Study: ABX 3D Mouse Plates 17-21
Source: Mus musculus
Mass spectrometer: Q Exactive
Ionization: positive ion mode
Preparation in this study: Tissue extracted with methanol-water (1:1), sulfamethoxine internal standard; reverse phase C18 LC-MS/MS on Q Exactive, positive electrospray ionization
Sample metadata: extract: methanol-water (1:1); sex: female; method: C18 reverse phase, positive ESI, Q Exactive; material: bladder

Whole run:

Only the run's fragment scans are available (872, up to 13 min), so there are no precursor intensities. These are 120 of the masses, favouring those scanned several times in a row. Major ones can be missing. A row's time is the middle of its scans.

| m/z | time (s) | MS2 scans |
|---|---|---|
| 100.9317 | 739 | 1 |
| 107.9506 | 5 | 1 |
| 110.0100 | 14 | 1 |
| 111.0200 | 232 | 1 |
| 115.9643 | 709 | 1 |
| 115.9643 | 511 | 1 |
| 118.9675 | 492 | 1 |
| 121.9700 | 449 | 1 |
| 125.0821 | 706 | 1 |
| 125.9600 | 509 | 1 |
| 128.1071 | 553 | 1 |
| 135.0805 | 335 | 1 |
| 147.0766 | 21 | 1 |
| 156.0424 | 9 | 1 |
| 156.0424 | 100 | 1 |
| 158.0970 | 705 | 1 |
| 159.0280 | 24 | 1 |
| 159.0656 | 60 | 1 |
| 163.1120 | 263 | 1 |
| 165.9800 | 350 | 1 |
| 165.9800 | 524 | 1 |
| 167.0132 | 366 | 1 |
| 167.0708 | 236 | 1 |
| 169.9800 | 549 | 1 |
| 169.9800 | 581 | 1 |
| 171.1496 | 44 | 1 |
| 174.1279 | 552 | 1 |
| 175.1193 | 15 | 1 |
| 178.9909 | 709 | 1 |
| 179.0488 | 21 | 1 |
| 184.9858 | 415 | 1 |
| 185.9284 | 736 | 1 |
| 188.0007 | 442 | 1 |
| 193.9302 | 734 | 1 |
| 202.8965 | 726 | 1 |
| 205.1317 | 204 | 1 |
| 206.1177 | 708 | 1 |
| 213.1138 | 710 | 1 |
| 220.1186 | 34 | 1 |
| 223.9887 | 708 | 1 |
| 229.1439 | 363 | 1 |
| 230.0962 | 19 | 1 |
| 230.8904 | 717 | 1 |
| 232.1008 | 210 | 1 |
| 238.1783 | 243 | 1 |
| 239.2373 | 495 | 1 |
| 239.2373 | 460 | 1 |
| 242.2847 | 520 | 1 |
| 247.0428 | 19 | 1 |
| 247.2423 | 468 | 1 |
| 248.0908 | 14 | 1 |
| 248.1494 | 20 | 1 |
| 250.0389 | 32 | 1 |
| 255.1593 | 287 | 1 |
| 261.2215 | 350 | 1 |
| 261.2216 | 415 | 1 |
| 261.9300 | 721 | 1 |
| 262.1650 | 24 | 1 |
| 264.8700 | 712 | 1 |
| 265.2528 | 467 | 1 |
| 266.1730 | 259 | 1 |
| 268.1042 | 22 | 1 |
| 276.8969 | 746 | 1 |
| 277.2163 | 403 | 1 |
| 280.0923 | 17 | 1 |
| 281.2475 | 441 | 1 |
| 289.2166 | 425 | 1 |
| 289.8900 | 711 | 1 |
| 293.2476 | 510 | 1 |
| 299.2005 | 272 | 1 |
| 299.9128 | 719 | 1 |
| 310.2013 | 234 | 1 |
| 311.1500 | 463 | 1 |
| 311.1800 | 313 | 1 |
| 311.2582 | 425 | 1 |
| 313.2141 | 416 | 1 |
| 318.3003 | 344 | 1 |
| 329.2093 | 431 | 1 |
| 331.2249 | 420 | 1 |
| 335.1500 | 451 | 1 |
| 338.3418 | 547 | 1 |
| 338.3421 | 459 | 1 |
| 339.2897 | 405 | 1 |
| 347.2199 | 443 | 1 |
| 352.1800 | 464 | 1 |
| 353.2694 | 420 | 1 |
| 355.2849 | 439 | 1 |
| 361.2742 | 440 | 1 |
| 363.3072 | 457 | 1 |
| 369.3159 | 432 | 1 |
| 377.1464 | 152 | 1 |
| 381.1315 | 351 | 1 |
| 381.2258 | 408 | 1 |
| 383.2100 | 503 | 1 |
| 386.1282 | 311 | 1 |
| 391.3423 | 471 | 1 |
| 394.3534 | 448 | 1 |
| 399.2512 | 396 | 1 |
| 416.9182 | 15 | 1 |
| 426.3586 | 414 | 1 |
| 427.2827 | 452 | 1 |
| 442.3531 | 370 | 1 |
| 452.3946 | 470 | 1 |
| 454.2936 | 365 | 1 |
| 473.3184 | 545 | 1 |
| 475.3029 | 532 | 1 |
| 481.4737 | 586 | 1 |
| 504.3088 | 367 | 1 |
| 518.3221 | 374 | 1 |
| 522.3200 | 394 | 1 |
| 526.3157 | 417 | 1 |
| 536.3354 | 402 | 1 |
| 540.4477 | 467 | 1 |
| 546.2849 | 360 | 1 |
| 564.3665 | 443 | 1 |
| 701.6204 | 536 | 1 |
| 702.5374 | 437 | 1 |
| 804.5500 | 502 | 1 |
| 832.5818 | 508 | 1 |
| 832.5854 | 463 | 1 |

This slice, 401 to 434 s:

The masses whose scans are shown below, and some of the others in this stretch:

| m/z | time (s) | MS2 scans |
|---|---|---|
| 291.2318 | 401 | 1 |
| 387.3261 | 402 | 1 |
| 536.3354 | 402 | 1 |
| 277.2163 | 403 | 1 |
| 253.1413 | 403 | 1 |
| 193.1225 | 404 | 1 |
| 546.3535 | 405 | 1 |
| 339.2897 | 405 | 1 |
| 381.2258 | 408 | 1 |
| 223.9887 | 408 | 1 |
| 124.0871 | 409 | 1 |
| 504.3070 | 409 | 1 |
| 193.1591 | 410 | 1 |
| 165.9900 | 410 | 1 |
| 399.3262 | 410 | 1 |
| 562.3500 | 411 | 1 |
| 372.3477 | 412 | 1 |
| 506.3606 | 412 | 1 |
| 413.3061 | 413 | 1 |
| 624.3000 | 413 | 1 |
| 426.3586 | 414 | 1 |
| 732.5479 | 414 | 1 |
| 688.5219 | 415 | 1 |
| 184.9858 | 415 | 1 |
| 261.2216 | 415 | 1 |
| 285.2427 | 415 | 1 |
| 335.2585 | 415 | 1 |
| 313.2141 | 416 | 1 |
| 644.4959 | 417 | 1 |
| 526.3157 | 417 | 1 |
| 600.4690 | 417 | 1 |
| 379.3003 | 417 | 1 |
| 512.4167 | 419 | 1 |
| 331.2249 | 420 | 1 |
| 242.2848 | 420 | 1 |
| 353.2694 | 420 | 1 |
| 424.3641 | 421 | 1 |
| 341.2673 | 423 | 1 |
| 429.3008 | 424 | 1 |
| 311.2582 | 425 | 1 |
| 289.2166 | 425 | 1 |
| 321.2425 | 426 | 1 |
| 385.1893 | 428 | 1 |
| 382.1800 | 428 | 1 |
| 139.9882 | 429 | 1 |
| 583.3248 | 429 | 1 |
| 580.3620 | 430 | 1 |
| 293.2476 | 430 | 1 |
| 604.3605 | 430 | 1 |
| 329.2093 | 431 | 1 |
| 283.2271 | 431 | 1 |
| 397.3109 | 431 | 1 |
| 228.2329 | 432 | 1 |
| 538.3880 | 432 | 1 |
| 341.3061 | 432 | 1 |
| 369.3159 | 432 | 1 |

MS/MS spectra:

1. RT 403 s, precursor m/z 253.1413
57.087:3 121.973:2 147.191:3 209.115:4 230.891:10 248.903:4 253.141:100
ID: Best ion formula, uncertain: C12H22NaO4+. This scan alone may not settle the call.

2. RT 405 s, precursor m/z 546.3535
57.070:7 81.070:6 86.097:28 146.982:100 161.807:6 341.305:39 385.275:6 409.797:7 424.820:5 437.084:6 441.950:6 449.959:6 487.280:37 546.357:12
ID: Neutral losses: C3H9N to 487.280. C26H54NNaO7P+; most likely C26H54NO7P as [M+Na]+. No structure assigned. Estimated probability 0.95.

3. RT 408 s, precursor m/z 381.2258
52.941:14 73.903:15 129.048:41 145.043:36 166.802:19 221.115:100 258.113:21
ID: Best ion formula, uncertain: C19H34NaO6+. Another ion of the same compound would help confirm this.

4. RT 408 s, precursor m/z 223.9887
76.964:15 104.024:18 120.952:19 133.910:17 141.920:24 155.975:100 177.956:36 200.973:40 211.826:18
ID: Likely inorganic or metal-containing ion. Estimated probability 0.65.

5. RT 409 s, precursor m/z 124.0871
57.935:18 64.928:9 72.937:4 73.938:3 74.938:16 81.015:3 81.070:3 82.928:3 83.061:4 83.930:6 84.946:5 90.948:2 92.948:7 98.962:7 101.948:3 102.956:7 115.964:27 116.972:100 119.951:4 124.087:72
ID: Likely inorganic or metal-containing ion. Estimated probability 0.80.

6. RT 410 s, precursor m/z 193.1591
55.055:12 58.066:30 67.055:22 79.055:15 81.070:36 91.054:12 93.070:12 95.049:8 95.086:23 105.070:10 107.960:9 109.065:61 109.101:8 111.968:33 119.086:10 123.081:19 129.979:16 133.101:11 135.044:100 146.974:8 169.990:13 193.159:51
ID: Peaks explained: 123.081 C8H11O+, 109.065 C7H9O+, 95.086 C7H11+, 81.070 C6H9+, 79.055 C6H7+, 67.055 C5H7+. Composition C13H21O+; not identified further. Estimated probability 0.99.

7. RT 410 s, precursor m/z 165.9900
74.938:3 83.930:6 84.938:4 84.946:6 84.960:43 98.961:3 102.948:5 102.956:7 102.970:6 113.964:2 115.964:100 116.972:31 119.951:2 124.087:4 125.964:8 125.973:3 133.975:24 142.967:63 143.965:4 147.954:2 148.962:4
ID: Likely inorganic or metal-containing ion. Estimated probability 0.80.

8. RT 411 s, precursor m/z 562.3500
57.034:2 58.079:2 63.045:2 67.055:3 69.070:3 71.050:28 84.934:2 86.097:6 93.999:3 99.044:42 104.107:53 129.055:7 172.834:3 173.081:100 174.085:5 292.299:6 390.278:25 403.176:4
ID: Fragments with one fitting formula: 173.081 C8H13O4+, 129.055 C6H9O3+, 104.107 C5H14NO+, 99.044 C5H7O2+, 71.050 C4H7O+. Often a marker: 104.107 (choline); isomers are possible. Candidate ion formulas, none certain: C30H48N3O7+ 0.25.

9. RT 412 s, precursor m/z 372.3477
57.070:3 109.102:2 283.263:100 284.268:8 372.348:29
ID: [M]+ of C22H46NO3; probably 2-hexadecanoyloxyethyl-(2-hydroxyethyl)-dimethylazanium, CCCCCCCCCCCCCCCC(=O)OCC[N+](C)(C)CCO or a near isomer. Estimated probability 0.82.

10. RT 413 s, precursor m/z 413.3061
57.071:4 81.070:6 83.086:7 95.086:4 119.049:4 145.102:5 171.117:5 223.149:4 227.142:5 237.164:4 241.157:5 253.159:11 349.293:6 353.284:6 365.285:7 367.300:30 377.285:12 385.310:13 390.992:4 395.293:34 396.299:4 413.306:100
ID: Neutral losses: 2 H2O to 377.285, CH2O2 to 367.300, C2H4O2 to 353.284. Assigned ions: 385.310 C26H41O2+, 377.285 C27H37O+, 367.300 C26H39O+. Composition C27H41O3+; not identified further. Estimated probability 0.98.

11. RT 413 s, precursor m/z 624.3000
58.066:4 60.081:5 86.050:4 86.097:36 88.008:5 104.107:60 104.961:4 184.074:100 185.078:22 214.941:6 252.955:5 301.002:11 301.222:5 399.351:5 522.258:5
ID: Fragments with one fitting formula: 104.107 C5H14NO+, 86.097 C5H12N+. Often a marker: 104.107 (choline); isomers are possible.

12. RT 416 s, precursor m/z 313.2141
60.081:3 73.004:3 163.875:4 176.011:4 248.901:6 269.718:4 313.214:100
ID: Composition C19H30NaO2+; not identified further. Another ion of the same compound would help confirm this.

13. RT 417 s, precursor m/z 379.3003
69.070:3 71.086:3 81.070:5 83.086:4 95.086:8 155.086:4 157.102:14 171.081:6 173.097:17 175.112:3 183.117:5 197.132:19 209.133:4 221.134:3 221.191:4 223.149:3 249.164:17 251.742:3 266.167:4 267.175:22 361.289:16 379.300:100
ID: Fragments: 267.175 C19H23O+, 197.132 C15H17+. Best ion formula, uncertain: C27H39O+. Estimated probability 0.80.

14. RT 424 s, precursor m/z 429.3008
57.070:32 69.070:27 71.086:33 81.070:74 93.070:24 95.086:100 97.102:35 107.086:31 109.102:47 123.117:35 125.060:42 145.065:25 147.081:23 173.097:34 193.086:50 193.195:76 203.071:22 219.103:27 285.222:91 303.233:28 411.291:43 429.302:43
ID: Peaks explained: 285.222 C20H29O+, 193.195 C14H25+, 95.086 C7H11+. Composition C27H41O4+; not identified further. Estimated probability 0.98.

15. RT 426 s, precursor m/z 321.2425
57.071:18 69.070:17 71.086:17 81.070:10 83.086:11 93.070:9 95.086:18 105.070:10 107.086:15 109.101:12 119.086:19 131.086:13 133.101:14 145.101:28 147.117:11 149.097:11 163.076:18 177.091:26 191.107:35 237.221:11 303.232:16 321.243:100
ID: Peaks explained: 191.107 C12H15O2+, 177.091 C11H13O2+, 145.101 C11H13+. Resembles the [M+H]+ spectrum of FA 20:4 (m/z 305.2475); the precursor differs by +O. Ion C20H33O3+, neutral C20H32O3. Probably an extra oxygen (hydroxylated or oxidized form); the site is not known. The link is tentative.

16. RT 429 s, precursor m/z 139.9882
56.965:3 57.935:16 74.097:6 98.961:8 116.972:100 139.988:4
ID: Likely inorganic or metal-containing ion. This scan alone may not settle the call. Estimated probability 0.78.

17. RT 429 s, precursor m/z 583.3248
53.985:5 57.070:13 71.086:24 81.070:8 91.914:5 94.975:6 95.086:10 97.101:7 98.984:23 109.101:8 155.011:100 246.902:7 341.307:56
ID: Assigned product ions: 341.307 C21H41O3+, 155.011 C3H8O5P+. Probably LPI 18:0, C27H53O12P, as [M+H-H2O]+. Estimated probability 0.81.

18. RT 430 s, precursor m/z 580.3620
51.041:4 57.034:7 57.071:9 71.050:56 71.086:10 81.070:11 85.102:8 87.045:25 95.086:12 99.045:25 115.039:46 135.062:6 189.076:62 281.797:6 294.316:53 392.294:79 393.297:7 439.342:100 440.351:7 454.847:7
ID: Neutral losses: C2H8NO4P to 439.342. Tentatively the lipid PE 23:1;O (C28H54NO9P, [M+H]+). This scan alone may not settle the call. Estimated probability 0.77.

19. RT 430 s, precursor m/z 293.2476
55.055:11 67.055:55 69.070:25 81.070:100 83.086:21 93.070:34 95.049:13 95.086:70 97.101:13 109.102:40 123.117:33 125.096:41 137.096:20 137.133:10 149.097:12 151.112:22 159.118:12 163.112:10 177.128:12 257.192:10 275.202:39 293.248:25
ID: Assigned ions: 125.096 C8H13O+, 95.086 C7H11+, 81.070 C6H9+, 67.055 C5H7+. Tentatively the lipid FA 18:3 methyl ester (C19H32O2, [M+H]+). Estimated probability 0.56.

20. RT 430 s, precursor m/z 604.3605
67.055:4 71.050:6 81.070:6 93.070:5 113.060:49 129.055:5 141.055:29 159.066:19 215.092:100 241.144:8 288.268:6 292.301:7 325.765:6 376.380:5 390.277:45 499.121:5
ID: Best ion formula, uncertain: C30H55NO9P+. This scan alone may not settle the call. Estimated probability 0.71.
Chance of each structure for C30H54NO9P [M+H]+:
- CCCCCCCCCCCCCCCCCC(=O)OCC(COP(=O)(O)OCCN)OC(=O)CCc1ccco1 (in silico) 13%
- none of these 87%

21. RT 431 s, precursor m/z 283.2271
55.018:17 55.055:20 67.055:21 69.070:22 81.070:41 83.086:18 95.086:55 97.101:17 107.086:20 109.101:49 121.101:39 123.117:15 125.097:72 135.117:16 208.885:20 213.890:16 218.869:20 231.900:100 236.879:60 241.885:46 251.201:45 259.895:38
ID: Neutral losses: CH4O to 251.201. Peaks explained: 251.201 C16H27O2+, 125.097 C8H13O+, 109.101 C8H13+, 95.086 C7H11+. Best ion formula, uncertain: C17H31O3+. Estimated probability 0.70.

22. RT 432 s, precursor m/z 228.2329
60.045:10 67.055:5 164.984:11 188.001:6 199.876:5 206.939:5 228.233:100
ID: Composition C14H30NO+; not identified further. This scan alone may not settle the call.

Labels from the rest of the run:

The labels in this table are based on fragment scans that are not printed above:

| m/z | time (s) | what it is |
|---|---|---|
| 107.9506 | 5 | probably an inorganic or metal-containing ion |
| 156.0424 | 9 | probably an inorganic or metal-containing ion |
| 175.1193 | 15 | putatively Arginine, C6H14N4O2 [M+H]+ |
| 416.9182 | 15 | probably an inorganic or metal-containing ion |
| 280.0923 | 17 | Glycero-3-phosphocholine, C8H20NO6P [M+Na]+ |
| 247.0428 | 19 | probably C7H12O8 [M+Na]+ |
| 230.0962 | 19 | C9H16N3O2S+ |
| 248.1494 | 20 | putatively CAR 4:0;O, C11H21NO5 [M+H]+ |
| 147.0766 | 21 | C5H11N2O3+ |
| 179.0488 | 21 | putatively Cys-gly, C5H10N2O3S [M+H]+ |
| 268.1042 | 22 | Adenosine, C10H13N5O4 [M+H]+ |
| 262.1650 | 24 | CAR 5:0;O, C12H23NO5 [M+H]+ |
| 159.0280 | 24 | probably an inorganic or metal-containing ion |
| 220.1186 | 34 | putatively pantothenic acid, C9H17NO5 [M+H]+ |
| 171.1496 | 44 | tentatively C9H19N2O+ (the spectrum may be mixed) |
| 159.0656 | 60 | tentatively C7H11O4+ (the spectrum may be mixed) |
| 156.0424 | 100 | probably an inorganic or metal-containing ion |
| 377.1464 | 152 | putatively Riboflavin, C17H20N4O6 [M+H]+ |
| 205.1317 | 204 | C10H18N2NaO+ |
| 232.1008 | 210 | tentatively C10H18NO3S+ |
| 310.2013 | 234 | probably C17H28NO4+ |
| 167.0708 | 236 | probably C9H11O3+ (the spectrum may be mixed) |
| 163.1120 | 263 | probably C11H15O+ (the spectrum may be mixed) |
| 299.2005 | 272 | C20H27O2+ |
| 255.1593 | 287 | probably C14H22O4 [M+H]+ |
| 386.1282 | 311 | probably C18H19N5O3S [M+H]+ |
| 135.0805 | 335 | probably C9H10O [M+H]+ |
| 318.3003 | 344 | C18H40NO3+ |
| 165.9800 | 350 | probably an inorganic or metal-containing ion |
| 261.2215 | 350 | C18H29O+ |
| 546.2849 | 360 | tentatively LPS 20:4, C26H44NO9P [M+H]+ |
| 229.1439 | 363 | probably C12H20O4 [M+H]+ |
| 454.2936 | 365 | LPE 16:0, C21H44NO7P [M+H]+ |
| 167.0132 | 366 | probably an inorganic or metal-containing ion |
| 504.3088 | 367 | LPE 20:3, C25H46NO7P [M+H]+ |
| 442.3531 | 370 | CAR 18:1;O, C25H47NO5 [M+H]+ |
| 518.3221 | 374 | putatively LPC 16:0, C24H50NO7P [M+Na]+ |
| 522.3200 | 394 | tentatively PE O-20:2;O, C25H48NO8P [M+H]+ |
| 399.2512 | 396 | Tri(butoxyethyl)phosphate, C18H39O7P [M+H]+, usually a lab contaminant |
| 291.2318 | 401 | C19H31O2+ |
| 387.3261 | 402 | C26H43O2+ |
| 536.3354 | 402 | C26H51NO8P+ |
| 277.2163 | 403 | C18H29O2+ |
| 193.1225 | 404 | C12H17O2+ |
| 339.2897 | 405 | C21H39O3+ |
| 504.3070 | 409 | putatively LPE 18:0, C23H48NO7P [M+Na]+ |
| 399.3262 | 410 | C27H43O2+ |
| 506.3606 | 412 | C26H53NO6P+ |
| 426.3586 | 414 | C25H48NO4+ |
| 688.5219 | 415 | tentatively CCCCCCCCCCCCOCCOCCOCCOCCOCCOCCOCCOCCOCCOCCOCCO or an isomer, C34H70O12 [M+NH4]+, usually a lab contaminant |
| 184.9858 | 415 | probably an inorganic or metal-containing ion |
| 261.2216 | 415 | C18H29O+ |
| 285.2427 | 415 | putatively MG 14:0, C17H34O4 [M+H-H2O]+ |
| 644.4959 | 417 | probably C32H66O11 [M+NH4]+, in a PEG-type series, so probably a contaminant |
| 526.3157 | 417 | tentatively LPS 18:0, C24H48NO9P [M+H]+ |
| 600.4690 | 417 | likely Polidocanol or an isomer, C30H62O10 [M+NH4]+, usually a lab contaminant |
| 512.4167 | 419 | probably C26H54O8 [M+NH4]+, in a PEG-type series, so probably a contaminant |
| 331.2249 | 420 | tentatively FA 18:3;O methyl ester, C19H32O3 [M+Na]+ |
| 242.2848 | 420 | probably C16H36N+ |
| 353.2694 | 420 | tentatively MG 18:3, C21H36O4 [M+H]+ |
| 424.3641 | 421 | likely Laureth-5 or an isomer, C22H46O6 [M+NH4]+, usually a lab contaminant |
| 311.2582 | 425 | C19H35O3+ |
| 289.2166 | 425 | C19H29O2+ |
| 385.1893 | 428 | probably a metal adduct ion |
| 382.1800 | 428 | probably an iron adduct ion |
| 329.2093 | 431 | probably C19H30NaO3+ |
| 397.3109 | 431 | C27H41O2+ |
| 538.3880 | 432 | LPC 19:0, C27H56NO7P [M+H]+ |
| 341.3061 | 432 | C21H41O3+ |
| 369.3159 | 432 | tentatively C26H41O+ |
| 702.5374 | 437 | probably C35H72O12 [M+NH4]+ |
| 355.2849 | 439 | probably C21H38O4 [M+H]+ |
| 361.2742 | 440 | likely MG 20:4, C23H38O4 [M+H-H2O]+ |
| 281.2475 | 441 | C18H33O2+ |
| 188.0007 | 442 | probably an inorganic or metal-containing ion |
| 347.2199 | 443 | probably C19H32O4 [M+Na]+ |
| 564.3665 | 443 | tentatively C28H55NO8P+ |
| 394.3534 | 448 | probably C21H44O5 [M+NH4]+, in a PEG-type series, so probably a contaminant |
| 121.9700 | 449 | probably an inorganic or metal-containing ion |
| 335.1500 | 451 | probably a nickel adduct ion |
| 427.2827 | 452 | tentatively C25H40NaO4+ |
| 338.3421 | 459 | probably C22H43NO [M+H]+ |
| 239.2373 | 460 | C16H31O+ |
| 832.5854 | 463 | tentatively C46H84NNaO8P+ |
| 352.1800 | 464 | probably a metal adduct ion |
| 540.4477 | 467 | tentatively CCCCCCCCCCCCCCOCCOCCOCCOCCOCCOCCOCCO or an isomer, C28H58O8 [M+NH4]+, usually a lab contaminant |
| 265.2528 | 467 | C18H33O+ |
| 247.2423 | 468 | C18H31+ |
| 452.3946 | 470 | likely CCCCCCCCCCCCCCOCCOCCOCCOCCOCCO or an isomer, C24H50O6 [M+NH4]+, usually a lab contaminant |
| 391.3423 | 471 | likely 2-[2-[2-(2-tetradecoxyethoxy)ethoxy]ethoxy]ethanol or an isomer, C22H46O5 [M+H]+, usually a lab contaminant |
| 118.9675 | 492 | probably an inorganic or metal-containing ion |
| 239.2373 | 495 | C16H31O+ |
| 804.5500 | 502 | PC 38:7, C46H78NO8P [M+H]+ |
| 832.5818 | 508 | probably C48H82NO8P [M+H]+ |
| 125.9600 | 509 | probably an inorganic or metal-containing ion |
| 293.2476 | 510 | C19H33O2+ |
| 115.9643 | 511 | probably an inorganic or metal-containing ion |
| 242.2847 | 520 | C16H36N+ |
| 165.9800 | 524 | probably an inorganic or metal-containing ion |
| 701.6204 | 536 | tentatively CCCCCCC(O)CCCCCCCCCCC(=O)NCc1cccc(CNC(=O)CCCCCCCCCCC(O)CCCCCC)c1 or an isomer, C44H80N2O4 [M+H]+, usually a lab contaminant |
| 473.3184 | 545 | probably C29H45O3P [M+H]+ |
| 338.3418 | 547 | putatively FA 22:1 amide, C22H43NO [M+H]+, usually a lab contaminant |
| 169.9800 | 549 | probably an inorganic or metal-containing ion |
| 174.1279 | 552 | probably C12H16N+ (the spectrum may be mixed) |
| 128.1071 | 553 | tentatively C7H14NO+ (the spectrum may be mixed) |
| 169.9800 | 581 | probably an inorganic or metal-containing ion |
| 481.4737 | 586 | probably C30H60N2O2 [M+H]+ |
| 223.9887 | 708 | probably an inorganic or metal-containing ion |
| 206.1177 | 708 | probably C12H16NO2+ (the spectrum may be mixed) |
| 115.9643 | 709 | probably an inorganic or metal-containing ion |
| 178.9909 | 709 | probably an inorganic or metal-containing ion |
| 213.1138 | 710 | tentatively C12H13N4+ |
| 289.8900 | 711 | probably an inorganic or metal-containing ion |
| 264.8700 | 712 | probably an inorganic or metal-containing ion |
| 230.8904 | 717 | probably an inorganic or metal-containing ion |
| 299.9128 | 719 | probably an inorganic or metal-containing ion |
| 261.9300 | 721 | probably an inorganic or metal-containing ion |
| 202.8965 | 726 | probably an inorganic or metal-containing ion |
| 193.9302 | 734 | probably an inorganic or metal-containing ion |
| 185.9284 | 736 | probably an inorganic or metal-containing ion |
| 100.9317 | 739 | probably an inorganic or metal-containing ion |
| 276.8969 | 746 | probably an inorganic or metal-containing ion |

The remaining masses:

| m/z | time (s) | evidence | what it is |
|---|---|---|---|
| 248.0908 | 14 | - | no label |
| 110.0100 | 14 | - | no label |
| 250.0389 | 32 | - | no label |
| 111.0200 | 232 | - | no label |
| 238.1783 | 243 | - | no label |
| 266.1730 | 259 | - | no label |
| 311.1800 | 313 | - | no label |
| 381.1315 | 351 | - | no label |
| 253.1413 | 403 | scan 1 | tentatively C12H22NaO4+ |
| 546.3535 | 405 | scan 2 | probably C26H54NO7P [M+Na]+ |
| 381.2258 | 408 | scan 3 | tentatively C19H34NaO6+ |
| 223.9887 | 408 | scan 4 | probably an inorganic or metal-containing ion |
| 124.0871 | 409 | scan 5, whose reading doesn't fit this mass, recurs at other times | no label (perhaps background, or a peak's tail) |
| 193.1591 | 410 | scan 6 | C13H21O+ |
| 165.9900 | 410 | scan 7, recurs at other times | probably an inorganic or metal-containing ion (perhaps background, or a peak's tail) |
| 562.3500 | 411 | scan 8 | no label |
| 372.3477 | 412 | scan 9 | likely 2-hexadecanoyloxyethyl-(2-hydroxyethyl)-dimethylazanium or an isomer, C22H46NO3 [M]+ |
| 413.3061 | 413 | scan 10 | C27H41O3+ |
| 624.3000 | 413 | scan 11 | no label |
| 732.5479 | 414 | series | probably a PEG-type polymer or detergent, one of a series 44.026 Da apart in neutral mass |
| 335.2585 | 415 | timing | probably [M+H-H2O]+ of the molecule that gives 353.2694 (tentatively MG 18:3) |
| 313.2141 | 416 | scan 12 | probably C19H30NaO2+ |
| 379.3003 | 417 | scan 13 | tentatively C27H39O+ |
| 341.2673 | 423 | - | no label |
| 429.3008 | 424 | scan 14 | C27H41O4+ |
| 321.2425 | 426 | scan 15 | probably C20H32O3 [M+H]+ |
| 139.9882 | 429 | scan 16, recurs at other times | probably an inorganic or metal-containing ion (perhaps background, or a peak's tail) |
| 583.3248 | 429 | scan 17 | likely LPI 18:0, C27H53O12P [M+H-H2O]+ |
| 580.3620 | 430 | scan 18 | tentatively PE 23:1;O, C28H54NO9P [M+H]+ |
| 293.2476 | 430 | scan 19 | tentatively FA 18:3 methyl ester, C19H32O2 [M+H]+ |
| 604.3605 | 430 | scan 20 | tentatively C30H55NO9P+ |
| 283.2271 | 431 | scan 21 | tentatively C17H31O3+ |
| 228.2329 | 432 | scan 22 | probably C14H30NO+ |
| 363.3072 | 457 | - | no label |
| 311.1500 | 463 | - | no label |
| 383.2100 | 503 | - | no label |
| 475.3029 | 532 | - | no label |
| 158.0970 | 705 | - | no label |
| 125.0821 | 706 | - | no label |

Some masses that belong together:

- At 420 s, 2 masses probably come from one molecule, tentatively MG 18:3 (C21H36O4): 353.2694 [M+H]+ and 335.2585 [M+H-H2O]+.